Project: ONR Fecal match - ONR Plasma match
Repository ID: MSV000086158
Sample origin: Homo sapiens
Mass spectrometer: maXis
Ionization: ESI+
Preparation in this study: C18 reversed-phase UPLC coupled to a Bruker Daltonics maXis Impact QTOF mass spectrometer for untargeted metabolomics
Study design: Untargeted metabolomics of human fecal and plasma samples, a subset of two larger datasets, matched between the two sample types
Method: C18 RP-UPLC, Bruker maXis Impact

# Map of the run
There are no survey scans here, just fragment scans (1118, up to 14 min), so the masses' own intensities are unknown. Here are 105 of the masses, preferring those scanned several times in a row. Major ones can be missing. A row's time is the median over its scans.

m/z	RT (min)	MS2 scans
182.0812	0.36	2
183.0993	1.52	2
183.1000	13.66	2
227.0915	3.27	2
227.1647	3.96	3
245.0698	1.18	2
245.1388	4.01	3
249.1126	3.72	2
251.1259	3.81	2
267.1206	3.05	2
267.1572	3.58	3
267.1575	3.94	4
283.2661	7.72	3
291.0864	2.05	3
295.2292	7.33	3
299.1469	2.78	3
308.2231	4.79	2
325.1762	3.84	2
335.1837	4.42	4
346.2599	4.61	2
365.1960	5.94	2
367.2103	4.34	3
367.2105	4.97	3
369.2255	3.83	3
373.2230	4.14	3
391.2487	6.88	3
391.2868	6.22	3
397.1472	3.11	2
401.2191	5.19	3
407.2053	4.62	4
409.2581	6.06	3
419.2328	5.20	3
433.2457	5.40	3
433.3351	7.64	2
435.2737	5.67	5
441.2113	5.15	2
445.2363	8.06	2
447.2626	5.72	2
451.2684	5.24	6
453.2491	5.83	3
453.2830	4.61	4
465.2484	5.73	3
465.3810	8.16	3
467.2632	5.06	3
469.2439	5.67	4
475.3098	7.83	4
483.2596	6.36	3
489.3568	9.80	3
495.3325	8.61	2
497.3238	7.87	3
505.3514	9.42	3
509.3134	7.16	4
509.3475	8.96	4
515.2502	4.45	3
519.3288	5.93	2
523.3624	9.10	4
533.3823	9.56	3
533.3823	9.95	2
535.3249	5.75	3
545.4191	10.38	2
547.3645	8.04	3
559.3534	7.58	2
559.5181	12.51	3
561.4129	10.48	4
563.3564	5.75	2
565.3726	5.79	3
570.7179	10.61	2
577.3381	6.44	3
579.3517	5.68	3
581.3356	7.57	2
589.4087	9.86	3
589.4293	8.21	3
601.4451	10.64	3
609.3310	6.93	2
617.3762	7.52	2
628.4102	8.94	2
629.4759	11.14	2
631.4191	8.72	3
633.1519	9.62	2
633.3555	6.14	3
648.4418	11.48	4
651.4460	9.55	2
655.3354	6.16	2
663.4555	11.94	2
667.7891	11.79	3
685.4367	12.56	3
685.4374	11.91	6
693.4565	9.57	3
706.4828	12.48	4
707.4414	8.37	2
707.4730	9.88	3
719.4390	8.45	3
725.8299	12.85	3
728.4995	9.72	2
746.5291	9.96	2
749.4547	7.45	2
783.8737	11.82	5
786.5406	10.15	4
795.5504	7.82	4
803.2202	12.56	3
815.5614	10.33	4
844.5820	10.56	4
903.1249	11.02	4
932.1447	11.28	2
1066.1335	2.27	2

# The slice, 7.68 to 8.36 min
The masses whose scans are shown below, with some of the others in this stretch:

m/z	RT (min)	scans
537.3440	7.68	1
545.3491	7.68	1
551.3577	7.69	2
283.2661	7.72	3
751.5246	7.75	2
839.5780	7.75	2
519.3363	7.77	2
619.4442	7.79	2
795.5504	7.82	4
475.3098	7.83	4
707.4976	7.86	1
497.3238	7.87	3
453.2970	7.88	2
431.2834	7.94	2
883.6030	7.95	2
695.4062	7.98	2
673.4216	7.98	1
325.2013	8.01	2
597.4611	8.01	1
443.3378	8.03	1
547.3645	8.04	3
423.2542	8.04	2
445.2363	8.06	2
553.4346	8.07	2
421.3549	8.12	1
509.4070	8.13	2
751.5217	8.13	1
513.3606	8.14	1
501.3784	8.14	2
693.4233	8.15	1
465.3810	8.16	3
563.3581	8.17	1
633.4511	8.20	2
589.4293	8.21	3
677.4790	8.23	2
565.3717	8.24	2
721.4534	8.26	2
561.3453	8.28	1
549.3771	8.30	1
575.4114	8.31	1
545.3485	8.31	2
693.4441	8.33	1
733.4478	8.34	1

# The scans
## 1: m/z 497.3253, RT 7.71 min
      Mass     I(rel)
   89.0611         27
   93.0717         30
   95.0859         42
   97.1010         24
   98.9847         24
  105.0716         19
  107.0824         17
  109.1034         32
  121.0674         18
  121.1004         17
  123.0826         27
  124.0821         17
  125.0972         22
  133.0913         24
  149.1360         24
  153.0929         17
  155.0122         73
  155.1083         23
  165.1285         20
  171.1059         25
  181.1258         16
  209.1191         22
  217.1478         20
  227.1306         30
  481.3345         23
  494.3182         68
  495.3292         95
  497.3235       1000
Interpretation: Low-mass fragments fit 155.1083 C9H15O2+, 97.1010 C7H13+, 95.0859 C7H11+, 93.0717 C7H9+, 89.0611 C4H9O2+. No confident formula. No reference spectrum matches.

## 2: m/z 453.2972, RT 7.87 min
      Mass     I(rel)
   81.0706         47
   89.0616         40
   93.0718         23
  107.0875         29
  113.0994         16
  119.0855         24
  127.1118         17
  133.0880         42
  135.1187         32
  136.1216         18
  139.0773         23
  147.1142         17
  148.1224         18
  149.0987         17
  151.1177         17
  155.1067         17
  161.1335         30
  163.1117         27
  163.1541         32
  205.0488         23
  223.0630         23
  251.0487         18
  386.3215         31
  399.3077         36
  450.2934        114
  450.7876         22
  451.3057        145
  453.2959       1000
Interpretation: Low-mass fragments fit 161.1335 C12H17+, 135.1187 C10H15+, 107.0875 C8H11+, 89.0616 C4H9O2+, 81.0706 C6H9+. No confident formula. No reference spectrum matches.

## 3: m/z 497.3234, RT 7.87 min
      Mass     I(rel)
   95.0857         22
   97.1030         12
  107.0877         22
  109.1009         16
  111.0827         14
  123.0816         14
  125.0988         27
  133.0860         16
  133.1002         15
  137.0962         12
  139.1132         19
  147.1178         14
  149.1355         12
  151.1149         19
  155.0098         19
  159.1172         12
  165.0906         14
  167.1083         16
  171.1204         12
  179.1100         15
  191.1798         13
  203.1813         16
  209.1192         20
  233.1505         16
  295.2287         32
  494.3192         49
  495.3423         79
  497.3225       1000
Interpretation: Low-mass fragments fit 147.1178 C11H15+, 97.1030 C7H13+. No confident formula. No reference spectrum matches.

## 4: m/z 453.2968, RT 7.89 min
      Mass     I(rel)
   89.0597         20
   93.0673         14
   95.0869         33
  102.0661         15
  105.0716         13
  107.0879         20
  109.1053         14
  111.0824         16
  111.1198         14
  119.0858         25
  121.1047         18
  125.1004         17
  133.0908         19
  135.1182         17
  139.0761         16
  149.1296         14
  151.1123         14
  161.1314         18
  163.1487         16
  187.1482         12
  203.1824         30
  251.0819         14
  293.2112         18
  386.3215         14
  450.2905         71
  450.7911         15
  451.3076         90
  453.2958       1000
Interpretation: Low-mass fragments fit 135.1182 C10H15+, 111.0824 C7H11O+, 95.0869 C7H11+, 89.0597 C4H9O2+. No confident formula. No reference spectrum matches.

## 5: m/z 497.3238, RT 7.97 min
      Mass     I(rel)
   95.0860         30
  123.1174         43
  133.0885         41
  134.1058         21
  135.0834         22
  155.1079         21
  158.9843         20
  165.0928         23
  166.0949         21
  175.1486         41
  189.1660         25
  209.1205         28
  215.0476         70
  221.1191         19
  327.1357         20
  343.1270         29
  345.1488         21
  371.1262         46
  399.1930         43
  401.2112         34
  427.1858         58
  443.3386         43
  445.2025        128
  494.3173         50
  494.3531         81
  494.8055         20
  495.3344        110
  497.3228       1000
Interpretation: Low-mass fragments fit 123.1174 C9H15+, 95.0860 C7H11+. No confident formula. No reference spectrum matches.

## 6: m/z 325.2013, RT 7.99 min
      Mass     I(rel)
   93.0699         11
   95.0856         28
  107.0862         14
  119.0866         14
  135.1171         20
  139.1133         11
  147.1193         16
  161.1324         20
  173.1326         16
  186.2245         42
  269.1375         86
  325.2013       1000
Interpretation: Losses from the precursor: C4H8 to 269.1375. Low-mass fragments fit 139.1133 C9H15O+, 119.0866 C9H11+, 107.0862 C8H11+. No confident formula. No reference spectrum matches.

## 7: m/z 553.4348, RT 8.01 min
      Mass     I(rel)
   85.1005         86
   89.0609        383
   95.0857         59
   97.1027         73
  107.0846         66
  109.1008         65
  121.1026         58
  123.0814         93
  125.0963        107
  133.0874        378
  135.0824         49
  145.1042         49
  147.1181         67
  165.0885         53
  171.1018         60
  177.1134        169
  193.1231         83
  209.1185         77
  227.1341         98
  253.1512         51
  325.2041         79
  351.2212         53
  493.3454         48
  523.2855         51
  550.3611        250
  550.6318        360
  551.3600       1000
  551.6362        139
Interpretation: Low-mass fragments fit 147.1181 C11H15+, 121.1026 C9H13+, 97.1027 C7H13+, 89.0609 C4H9O2+, 85.1005 C6H13+. No confident formula. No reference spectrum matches.

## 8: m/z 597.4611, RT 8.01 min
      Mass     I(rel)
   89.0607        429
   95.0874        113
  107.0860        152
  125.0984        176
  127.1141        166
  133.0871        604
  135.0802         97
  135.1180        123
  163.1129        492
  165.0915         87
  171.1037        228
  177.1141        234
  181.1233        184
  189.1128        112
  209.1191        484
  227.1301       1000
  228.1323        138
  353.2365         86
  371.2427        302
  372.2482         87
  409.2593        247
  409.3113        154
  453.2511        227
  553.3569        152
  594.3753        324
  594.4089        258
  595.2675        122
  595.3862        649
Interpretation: Best ion formula, uncertain: C31H65O10+. This spectrum alone may not be enough to confirm it.
Assigned peaks: 227.1301: C12H19O4+ | 209.1191: C12H17O3+ | 189.1128: C9H17O4+ | 181.1233: C11H17O2+ | 177.1141: C8H17O4+ | 171.1037: C9H15O3+ | 165.0915: C10H13O2+ | 163.1129: C11H15O+ | 135.1180: C10H15+ | 135.0802: C9H11O+ | 133.0871: C6H13O3+ | 107.0860: C8H11+ | 95.0874: C7H11+ | 89.0607: C4H9O2+
Structure candidates for C31H64O10 [M+H]+, most likely first: CCCCOC(C)COC(C)COC(C)COC(C)COC(C)COC(C)COC(C)COC(C)COC(C)CO: 10% | CCCCOCC(C)OCC(C)OCC(C)OCC(C)OCC(C)OCC(C)OCC(C)OCC(C)OCC(C)O: 10% | not listed: 80%

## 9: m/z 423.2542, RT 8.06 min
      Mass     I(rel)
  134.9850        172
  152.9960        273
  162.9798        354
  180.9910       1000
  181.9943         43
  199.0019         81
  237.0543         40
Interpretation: [M+H]+ of C20H39O7P; best candidate, uncertain: dibutyl 2-dibutoxyphosphorylbutanedioate, CCCCOC(=O)CC(C(=O)OCCCC)P(=O)(OCCCC)OCCCC. This scan alone may not settle the call.
Assigned peaks: 237.0543: C8H14O6P+ | 180.9910: C4H6O6P+ | 162.9798: C4H4O5P+ | 152.9960: C3H6O5P+ | 134.9850: C3H4O4P+
Structure candidates for C20H39O7P [M+H]+, most likely first: dibutyl 2-dibutoxyphosphorylbutanedioate, CCCCOC(=O)CC(C(=O)OCCCC)P(=O)(OCCCC)OCCCC: 58% | not listed: 42%

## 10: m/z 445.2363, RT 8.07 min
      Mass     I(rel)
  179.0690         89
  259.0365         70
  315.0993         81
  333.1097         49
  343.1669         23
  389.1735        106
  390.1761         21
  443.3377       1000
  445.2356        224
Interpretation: Comes out with scan 9, and together they fit one molecule, C20H39O7P, as [M+H]+ there and [M+Na]+ here. That would make the ion C20H39NaO7P+.

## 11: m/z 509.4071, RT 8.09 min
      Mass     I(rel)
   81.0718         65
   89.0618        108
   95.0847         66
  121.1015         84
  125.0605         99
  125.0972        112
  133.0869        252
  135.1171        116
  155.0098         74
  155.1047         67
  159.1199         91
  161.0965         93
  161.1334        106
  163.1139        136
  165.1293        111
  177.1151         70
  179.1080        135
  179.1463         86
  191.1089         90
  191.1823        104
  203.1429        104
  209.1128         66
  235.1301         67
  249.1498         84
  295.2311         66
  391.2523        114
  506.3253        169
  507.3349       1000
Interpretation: Low-mass fragments fit 165.1293 C11H17O+, 161.1334 C12H17+. No confident formula. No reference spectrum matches.

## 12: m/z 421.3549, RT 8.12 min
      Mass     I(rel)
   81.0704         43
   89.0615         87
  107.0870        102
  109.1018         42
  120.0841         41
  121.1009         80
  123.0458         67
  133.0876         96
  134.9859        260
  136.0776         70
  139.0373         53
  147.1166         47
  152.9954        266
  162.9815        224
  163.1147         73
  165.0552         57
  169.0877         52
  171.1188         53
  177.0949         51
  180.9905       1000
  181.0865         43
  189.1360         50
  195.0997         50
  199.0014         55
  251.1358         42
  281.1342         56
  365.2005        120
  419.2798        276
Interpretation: Best ion formula, uncertain: C23H49O6+. Some main peaks are unassigned, so the spectrum may be mixed.

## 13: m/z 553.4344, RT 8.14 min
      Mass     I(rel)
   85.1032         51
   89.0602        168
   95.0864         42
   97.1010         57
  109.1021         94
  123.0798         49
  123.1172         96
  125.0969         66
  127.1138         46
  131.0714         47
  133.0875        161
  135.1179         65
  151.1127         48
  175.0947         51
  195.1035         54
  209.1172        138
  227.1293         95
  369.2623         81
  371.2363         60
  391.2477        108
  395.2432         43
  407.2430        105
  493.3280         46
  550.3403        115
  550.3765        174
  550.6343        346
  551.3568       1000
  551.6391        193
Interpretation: Low-mass fragments fit 135.1179 C10H15+, 123.1172 C9H15+, 109.1021 C8H13+, 97.1010 C7H13+, 89.0602 C4H9O2+. No confident formula. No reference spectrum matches.

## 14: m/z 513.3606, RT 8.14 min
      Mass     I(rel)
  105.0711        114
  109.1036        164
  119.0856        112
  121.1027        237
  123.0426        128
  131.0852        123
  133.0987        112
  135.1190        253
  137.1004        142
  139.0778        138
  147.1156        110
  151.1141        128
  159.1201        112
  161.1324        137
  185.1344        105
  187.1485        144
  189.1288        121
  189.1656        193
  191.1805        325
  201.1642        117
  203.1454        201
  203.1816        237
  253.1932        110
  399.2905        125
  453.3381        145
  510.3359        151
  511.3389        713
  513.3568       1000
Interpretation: Losses from the precursor: C2H4O2 to 453.3381. Low-mass fragments fit 121.1027 C9H13+, 105.0711 C8H9+. No confident formula. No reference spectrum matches.

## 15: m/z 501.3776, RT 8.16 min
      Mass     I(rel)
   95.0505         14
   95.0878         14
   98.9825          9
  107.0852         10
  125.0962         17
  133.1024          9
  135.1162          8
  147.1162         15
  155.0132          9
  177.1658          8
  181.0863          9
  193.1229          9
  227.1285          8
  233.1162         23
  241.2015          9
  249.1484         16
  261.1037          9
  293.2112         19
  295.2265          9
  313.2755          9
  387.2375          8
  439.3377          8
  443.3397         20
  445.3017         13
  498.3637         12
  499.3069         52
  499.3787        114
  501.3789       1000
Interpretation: Low-mass fragments fit 133.1024 C10H13+, 95.0505 C6H7O+. No confident formula. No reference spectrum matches.

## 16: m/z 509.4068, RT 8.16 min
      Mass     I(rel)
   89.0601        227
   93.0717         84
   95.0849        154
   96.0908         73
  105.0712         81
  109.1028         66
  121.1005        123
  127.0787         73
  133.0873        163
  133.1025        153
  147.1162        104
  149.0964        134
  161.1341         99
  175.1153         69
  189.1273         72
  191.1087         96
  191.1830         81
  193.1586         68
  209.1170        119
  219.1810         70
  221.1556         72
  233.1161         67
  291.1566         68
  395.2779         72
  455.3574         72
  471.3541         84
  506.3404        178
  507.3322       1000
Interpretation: Low-mass fragments fit 161.1341 C12H17+, 133.1025 C10H13+, 109.1028 C8H13+, 105.0712 C8H9+, 93.0717 C7H9+, 89.0601 C4H9O2+. No confident formula. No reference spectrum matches.

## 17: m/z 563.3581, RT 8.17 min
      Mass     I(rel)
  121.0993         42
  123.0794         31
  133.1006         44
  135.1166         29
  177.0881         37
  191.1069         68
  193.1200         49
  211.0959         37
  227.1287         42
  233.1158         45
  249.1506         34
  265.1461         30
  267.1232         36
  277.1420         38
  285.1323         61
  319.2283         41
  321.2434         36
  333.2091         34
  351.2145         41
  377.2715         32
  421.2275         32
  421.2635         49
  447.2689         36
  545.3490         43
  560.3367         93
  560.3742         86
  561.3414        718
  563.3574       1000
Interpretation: Ranked ion formulas (unconfirmed): C27H51N2O10+, score 0.47; C30H52NaO8+, score 0.13. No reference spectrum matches.

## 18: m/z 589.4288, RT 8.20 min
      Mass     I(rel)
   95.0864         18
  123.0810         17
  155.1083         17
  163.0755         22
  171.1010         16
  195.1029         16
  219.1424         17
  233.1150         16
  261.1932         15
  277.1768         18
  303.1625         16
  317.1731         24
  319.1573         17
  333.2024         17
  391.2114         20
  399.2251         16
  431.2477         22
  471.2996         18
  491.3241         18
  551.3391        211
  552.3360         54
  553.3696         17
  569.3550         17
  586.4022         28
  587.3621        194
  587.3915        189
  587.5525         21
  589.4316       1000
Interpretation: Low-mass fragments fit 155.1083 C9H15O2+, 95.0864 C7H11+. No confident formula. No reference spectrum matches.

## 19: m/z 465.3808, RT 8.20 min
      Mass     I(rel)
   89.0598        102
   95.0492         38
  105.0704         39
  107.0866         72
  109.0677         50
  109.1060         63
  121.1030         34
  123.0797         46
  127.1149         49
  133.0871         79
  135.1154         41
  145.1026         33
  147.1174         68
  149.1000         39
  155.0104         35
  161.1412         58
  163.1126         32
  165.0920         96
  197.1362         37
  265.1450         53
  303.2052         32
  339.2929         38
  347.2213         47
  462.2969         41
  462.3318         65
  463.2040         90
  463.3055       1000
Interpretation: Low-mass fragments fit 161.1412 C6H17N4O+, 147.1174 C11H15+, 107.0866 C8H11+, 89.0598 C4H9O2+. No confident formula. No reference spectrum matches.

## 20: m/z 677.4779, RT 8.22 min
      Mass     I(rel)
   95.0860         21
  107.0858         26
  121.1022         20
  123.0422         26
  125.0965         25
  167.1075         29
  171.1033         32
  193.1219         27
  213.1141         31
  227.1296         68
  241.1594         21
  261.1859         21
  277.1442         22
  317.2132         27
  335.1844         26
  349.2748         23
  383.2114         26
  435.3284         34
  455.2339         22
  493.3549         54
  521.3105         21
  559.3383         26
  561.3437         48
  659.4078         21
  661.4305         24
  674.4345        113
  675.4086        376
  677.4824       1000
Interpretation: Low-mass fragments fit 121.1022 C9H13+, 95.0860 C7H11+. No confident formula. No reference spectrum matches.

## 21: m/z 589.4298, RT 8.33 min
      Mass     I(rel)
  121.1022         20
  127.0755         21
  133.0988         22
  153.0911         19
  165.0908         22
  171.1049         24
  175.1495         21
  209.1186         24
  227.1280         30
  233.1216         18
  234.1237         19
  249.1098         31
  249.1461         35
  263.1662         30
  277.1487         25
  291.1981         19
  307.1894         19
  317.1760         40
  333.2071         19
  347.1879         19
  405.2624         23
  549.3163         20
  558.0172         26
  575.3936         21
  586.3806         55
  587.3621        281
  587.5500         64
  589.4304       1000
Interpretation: Low-mass fragments fit 121.1022 C9H13+. No confident formula. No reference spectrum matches.

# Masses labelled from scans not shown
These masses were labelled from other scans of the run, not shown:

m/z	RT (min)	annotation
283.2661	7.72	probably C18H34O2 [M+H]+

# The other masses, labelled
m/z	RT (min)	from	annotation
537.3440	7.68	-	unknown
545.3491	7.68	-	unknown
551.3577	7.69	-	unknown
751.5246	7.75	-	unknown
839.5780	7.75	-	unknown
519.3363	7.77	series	likely a PEG-type polymer or detergent, one of a series with steps of C2H4O
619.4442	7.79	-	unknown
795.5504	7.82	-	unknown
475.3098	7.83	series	likely a PEG-type polymer or detergent, one of a series with steps of C2H4O
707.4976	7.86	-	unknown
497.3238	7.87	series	likely a PEG-type polymer or detergent, one of a series with steps of C2H4O
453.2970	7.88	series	likely a PEG-type polymer or detergent, one of a series with steps of C2H4O
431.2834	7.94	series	likely a PEG-type polymer or detergent, one of a series with steps of C2H4O
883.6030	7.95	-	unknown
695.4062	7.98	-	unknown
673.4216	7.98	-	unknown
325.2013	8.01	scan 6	unknown
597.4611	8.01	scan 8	tentatively C31H65O10+, in a PEG-type series, so probably a contaminant
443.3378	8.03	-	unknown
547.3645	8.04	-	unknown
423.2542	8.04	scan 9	tentatively dibutyl 2-dibutoxyphosphorylbutanedioate, C20H39O7P [M+H]+, usually a lab contaminant
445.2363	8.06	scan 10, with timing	probably [M+Na]+ of the molecule that gives 423.2542 (tentatively dibutyl 2-dibutoxyphosphorylbutanedioate), usually a lab contaminant
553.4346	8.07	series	likely a PEG-type polymer or detergent, one of a series with steps of C2H4O
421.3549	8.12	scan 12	tentatively C23H49O6+ (the spectrum may be mixed), in a PEG-type series, so probably a contaminant
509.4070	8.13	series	likely a PEG-type polymer or detergent, one of a series with steps of C2H4O
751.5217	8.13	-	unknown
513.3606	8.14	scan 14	unknown
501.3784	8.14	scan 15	unknown
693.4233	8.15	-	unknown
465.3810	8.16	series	likely a PEG-type polymer or detergent, one of a series with steps of C2H4O
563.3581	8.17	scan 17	unknown
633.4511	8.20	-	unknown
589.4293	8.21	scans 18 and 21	unknown
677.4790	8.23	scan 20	unknown
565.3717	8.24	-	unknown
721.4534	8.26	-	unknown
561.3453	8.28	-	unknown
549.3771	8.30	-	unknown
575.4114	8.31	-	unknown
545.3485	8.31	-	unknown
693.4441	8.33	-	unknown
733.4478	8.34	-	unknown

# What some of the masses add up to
- At 8.04 min, 2 masses probably come from one molecule, tentatively dibutyl 2-dibutoxyphosphorylbutanedioate (C20H39O7P), usually a lab contaminant: 423.2542 [M+H]+ and 445.2363 [M+Na]+.